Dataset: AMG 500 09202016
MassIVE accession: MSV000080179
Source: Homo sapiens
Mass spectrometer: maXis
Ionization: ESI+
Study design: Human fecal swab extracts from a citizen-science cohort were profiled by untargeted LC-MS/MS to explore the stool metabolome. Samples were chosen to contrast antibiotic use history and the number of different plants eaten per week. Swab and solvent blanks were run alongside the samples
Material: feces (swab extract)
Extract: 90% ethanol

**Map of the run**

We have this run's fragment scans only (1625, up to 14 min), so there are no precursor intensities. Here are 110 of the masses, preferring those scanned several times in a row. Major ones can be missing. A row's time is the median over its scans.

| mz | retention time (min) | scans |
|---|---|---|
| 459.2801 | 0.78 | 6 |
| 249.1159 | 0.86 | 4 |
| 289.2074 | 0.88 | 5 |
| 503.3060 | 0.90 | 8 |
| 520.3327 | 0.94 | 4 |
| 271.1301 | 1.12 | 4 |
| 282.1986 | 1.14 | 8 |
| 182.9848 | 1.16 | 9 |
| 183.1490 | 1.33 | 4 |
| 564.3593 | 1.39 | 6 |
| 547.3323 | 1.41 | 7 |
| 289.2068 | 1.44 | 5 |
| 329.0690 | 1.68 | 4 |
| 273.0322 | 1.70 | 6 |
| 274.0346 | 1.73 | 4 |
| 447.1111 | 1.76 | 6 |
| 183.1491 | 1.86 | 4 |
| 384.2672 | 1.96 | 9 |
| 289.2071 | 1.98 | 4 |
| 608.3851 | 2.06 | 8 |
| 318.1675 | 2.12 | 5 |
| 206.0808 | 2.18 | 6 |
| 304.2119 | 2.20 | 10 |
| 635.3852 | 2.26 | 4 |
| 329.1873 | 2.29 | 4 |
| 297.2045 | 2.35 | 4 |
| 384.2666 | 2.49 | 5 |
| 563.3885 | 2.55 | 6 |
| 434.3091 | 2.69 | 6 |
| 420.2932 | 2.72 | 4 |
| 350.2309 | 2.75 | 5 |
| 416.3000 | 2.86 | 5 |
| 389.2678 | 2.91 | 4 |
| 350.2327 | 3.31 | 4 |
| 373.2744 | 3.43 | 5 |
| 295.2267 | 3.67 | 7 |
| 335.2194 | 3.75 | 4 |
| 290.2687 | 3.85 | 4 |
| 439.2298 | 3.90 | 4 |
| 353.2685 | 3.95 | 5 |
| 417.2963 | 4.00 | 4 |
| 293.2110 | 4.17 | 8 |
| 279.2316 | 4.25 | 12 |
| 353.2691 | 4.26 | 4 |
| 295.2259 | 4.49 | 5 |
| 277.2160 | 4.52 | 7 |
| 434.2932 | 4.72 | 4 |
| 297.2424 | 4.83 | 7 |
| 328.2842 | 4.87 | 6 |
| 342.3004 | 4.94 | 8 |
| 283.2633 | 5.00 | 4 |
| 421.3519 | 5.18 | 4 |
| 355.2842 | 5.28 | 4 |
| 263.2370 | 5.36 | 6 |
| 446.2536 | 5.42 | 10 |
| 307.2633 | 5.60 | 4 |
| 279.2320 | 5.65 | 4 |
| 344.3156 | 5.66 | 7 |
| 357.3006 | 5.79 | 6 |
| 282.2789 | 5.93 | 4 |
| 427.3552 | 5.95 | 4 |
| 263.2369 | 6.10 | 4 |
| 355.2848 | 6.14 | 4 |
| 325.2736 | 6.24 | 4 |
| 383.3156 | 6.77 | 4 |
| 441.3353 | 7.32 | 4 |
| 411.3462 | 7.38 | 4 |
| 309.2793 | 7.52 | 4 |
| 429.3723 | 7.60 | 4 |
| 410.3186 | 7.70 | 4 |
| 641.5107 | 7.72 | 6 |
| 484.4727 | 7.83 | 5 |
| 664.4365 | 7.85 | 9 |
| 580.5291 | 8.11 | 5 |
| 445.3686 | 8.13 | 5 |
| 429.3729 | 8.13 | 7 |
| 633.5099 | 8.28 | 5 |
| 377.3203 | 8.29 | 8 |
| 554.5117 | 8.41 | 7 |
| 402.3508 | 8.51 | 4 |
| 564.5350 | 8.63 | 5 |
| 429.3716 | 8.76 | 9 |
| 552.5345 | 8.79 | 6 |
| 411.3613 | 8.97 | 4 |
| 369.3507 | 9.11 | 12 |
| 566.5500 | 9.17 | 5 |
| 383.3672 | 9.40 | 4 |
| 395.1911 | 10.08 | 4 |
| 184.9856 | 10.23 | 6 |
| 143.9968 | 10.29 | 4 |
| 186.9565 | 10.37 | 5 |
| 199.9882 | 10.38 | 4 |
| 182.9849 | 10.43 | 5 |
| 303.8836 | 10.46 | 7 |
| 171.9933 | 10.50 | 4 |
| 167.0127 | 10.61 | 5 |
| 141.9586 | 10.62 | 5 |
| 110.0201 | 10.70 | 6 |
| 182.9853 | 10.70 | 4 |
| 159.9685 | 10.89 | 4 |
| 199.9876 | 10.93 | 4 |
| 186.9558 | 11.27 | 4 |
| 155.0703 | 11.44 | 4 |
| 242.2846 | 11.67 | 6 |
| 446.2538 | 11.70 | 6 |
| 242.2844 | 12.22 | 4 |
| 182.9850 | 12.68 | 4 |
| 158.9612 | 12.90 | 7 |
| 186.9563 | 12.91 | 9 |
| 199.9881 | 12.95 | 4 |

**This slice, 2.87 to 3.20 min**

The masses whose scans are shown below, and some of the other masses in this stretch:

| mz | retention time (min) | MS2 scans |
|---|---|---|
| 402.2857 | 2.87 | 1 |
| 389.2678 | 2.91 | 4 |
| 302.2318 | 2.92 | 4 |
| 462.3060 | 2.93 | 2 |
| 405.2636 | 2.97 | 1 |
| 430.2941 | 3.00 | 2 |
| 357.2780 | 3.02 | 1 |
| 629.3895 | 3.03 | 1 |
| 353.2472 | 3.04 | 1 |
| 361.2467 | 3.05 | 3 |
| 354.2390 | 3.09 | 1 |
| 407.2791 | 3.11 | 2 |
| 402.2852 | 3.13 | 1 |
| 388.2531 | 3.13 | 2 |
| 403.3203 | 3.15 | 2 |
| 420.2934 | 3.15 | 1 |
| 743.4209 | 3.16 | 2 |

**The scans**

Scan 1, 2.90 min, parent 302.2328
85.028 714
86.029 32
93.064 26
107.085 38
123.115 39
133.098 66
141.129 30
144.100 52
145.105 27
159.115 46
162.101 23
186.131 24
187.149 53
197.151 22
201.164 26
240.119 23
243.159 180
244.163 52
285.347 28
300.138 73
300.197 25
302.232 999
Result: Ion formula probably C16H32NO4+. (p = 0.80). Class: Fatty Acyls.
Annotated peaks: 302.232 C16H32NO4+ (precursor) | 243.159 C13H23O4+ (C3H9N lost) | 187.149 C14H19+ | 107.085 C8H11+ | 85.028 C4H5O2+

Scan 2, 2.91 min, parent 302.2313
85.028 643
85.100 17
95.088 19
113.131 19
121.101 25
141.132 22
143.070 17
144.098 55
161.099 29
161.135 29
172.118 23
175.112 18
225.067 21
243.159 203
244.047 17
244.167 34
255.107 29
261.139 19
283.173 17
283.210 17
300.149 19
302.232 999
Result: Ion formula probably C16H32NO4+. (p = 0.80).
Annotated peaks: 302.232 C16H32NO4+ (precursor) | 243.159 C13H23O4+ (C3H9N lost) | 85.028 C4H5O2+

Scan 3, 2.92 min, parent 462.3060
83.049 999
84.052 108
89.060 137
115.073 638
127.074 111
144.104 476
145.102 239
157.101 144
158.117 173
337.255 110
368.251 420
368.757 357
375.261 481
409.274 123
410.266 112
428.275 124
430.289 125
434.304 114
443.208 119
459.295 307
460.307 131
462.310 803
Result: Low-mass fragments fit 157.101 C12H13+, 89.060 C4H9O2+. No confident formula. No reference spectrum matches.

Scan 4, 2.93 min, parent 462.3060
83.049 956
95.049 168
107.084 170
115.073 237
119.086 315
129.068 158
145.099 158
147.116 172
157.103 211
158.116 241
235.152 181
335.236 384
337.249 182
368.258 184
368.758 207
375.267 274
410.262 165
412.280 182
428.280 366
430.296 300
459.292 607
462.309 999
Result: Low-mass fragments fit 119.086 C9H11+, 95.049 C6H7O+. No confident formula. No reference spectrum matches.

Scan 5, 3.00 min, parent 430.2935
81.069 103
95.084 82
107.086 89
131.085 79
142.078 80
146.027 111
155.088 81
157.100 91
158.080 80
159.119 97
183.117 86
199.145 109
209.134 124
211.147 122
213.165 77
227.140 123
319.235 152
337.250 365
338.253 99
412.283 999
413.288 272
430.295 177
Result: Ion formula probably C26H40NO4+. Another ion of the same compound would help confirm this. (p = 0.63).
Annotated peaks: 430.295 C26H40NO4+ (precursor) | 412.283 C26H38NO3+ (H2O lost) | 337.250 C24H33O+ (C2H7NO3 lost) | 213.165 C16H21+ | 211.147 C16H19+ | 183.117 C14H15+ | 158.080 C7H12NO3+ | 131.085 C10H11+ | 107.086 C8H11+ | 81.069 C6H9+

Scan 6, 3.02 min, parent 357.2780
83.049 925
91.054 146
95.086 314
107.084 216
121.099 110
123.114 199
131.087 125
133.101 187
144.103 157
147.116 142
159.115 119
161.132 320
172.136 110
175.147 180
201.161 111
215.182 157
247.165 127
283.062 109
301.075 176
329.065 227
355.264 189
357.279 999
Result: The ion is C24H37O2+. (p = 0.98). Class: Steroids and steroid derivatives.
Annotated peaks: 357.279 C24H37O2+ (precursor) | 175.147 C13H19+ | 161.132 C12H17+ | 147.116 C11H15+ | 133.101 C10H13+ | 107.084 C8H11+ | 95.086 C7H11+ | 91.054 C7H7+ | 83.049 C5H7O+

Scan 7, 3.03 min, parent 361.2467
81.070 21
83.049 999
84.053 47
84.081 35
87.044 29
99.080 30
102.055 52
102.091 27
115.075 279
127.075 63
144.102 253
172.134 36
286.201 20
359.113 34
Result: Low-mass fragments fit 102.055 C4H8NO2+. Candidate ion formulas, none certain: C21H33N2O3+, score 0.23. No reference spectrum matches.

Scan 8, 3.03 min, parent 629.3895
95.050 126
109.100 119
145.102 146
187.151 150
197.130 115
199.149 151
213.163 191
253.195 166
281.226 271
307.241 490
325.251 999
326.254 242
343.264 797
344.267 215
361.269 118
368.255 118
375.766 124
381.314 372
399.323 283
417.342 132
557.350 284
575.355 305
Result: Neutral losses: 3 H2O to 575.355. Low-mass fragments fit 109.100 C8H13+, 95.050 C6H7O+. No confident formula. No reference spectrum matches.

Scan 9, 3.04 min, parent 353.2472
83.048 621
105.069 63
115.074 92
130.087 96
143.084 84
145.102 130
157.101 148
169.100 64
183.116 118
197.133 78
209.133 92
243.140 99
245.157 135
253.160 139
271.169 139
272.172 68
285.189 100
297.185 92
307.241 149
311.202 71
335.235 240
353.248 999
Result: The ion is C24H33O2+. (p = 0.99). Class: Steroids and steroid derivatives.
Annotated peaks: 353.248 C24H33O2+ (precursor) | 335.235 C24H31O+ (H2O lost) | 307.241 C23H31+ (CH2O2 lost) | 297.185 C20H25O2+ (C4H8 lost) | 271.169 C18H23O2+ (C6H10 lost) | 253.160 C18H21O+ | 209.133 C16H17+ | 197.133 C15H17+ | 183.116 C14H15+ | 169.100 C13H13+ | 157.101 C12H13+ | 143.084 C11H11+ | 115.074 C6H11O2+ | 105.069 C8H9+ | 83.048 C5H7O+

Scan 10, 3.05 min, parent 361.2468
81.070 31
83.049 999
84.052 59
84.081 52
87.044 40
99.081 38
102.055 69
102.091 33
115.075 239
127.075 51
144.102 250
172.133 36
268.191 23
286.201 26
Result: Low-mass fragments fit 144.102 C7H14NO2+, 102.055 C4H8NO2+, 84.081 C5H10N+. Candidate ion formulas, none certain: C21H33N2O3+, score 0.27. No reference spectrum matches.

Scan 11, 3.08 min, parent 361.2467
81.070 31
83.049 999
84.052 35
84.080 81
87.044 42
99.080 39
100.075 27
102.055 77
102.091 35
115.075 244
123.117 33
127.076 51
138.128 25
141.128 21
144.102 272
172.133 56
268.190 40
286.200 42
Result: Low-mass fragments fit 102.055 C4H8NO2+, 84.080 C5H10N+. Candidate ion formulas, none certain: C21H33N2O3+, score 0.17. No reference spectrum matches.

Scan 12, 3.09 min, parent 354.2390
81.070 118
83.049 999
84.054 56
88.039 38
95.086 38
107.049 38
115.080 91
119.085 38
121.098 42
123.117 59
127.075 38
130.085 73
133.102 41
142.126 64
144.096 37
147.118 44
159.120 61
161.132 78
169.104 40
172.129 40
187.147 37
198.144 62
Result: Ion formula probably C18H32N3O4+. (p = 0.55).
Annotated peaks: 161.132 C12H17+ | 133.102 C10H13+ | 130.085 C6H12NO2+ | 123.117 C9H15+ | 83.049 C5H7O+ | 81.070 C6H9+

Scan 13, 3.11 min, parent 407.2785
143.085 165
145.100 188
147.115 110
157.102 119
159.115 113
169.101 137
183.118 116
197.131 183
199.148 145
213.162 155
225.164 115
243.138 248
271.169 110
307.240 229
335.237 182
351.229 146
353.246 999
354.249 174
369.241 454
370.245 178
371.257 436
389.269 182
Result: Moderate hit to 3-alpha-7-beta-12-keto, CC(CCC(=O)O)C1CCC2C3C(O)CC4CC(O)CCC4(C)C3CC(=O)C12C; C24H38O5 as [M+H]+. The formula is firmer than the structure.
Annotated peaks: 389.269 C24H37O4+ (H2O lost) | 371.257 C24H35O3+ (2 H2O lost) | 353.246 C24H33O2+ (3 H2O lost) | 335.237 C24H31O+ | 307.240 C23H31+ | 213.162 C16H21+ | 199.148 C15H19+ | 197.131 C15H17+ | 183.118 C14H15+ | 169.101 C13H13+ | 145.100 C11H13+ | 143.085 C11H11+

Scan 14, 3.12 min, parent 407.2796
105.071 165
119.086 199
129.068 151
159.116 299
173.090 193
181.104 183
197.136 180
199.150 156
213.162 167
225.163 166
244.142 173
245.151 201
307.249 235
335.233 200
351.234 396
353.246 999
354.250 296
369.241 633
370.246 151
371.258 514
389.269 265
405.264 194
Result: [M+H]+ of C24H38O5; probably 3-alpha-7-beta-12-keto, CC(CCC(=O)O)C1CCC2C3C(O)CC4CC(O)CCC4(C)C3CC(=O)C12C or a near isomer.

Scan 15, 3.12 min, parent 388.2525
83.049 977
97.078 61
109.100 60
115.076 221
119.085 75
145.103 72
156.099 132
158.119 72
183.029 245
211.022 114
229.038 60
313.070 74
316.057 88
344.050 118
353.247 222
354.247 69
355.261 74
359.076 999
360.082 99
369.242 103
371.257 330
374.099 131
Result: Low-mass fragments fit 119.085 C9H11+, 115.076 C6H11O2+. No confident formula. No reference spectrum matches.

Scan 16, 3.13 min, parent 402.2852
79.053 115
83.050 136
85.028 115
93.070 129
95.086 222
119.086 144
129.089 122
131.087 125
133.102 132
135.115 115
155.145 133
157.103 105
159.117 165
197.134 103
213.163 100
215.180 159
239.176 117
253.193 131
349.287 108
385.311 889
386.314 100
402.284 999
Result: Ion formula probably C21H40NO6+. The call may need more than this one scan.

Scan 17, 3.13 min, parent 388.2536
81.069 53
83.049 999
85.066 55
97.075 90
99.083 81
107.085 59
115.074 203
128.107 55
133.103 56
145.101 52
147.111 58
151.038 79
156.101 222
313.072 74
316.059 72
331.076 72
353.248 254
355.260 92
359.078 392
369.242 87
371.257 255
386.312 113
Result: Low-mass fragments fit 145.101 C11H13+, 128.107 C7H14NO+, 107.085 C8H11+, 85.066 C5H9O+, 81.069 C6H9+. No confident formula. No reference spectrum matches.

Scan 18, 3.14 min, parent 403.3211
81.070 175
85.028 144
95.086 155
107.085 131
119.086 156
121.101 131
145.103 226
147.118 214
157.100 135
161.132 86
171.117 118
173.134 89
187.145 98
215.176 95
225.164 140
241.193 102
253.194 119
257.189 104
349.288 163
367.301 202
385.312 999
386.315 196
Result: The ion is C26H43O3+. (p = 0.98). Class: Steroids and steroid derivatives.
Annotated peaks: 385.312 C26H41O2+ (H2O lost) | 349.288 C26H37+ (3 H2O lost) | 257.189 C18H25O+ | 241.193 C18H25+ | 171.117 C13H15+ | 161.132 C12H17+ | 157.100 C12H13+ | 147.118 C11H15+ | 121.101 C9H13+ | 119.086 C9H11+ | 107.085 C8H11+ | 85.028 C4H5O2+ | 81.070 C6H9+

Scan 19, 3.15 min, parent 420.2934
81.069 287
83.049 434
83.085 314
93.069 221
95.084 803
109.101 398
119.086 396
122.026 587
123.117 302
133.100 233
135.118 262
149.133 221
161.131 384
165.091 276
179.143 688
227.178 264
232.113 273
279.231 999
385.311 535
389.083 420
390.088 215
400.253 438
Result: Candidate ion formulas, none certain: C25H42NO2S+, score 0.60; C21H42NO7+, score 0.24. The first would be C25H41NO2S as [M+H]+. Assuming C25H42NO2S+: peaks explained: 279.231 C18H31O2+, 227.178 C17H23+, 179.143 C12H19O+, 165.091 C10H13O2+, 161.131 C12H17+, 149.133 C11H17+, 123.117 C9H15+, 122.026 C3H8NO2S+, 119.086 C9H11+, 109.101 C8H13+, 95.084 C7H11+, 93.069 C7H9+, 83.085 C6H11+, 83.049 C5H7O+, 81.069 C6H9+. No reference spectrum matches.

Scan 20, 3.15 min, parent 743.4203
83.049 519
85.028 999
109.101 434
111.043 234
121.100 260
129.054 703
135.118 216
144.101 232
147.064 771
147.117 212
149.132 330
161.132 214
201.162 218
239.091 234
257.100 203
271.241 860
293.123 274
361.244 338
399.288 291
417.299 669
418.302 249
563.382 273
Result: Ion C38H63O14+, likely [M+H]+ of C38H62O14; structure open. (p = 0.75). Class: Prenol lipids.
Annotated peaks: 563.382 C29H55O10+ | 417.299 C26H41O4+ | 399.288 C26H39O3+ | 293.123 C12H21O8+ | 271.241 C20H31+ | 257.100 C12H17O6+ | 239.091 C12H15O5+ | 201.162 C15H21+ | 161.132 C12H17+ | 149.132 C11H17+ | 147.117 C11H15+ | 147.064 C6H11O4+ | 135.118 C10H15+ | 129.054 C6H9O3+ | 121.100 C9H13+ | 111.043 C6H7O2+ | 109.101 C8H13+ | 85.028 C4H5O2+ | 83.049 C5H7O+

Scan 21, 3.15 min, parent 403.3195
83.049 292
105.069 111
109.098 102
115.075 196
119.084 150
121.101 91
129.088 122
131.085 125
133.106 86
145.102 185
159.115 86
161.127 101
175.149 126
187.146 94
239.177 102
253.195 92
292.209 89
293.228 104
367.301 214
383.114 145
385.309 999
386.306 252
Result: The ion is C26H43O3+. (p = 0.99).
Annotated peaks: 385.309 C26H41O2+ (H2O lost) | 367.301 C26H39O+ (2 H2O lost) | 131.085 C10H11+ | 121.101 C9H13+ | 115.075 C6H11O2+ | 105.069 C8H9+ | 83.049 C5H7O+

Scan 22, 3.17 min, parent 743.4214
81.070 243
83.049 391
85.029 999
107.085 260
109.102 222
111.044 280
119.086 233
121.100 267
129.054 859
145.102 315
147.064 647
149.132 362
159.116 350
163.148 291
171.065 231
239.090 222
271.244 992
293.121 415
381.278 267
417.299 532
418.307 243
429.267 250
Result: Ion C38H63O14+, likely [M+H]+ of C38H62O14; structure open. (p = 0.74).
Annotated peaks: 429.267 C19H41O10+ | 418.307 C26H42O4+• | 417.299 C26H41O4+ | 381.278 C26H37O2+ | 293.121 C12H21O8+ | 239.090 C12H15O5+ | 171.065 C8H11O4+ | 163.148 C12H19+ | 159.116 C12H15+ | 149.132 C11H17+ | 147.064 C6H11O4+ | 145.102 C11H13+ | 129.054 C6H9O3+ | 119.086 C9H11+ | 111.044 C6H7O2+ | 109.102 C8H13+ | 107.085 C8H11+ | 85.029 C4H5O2+ | 83.049 C5H7O+ | 81.070 C6H9+

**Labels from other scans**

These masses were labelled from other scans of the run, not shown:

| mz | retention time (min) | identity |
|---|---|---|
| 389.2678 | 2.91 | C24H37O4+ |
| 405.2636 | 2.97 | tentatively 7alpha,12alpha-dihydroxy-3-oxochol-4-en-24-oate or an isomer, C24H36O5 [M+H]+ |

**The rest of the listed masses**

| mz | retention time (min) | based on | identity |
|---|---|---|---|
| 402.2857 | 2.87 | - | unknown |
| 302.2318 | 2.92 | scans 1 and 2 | tentatively C16H32NO4+ |
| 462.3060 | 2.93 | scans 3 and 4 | unknown |
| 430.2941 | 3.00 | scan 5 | tentatively C26H40NO4+ |
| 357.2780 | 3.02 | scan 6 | C24H37O2+ |
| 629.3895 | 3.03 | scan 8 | unknown |
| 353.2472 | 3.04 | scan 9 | C24H33O2+ |
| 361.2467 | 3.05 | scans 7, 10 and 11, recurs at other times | unknown (perhaps background, or a peak's tail) |
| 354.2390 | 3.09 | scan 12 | tentatively C18H32N3O4+ |
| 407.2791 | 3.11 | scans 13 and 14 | likely 3-alpha-7-beta-12-keto or an isomer, C24H38O5 [M+H]+ |
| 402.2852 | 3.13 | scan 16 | tentatively C21H40NO6+ |
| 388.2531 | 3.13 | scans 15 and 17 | unknown |
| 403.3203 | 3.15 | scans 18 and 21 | C26H43O3+ |
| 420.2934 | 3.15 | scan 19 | unknown |
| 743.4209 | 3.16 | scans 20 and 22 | probably C38H62O14 [M+H]+ |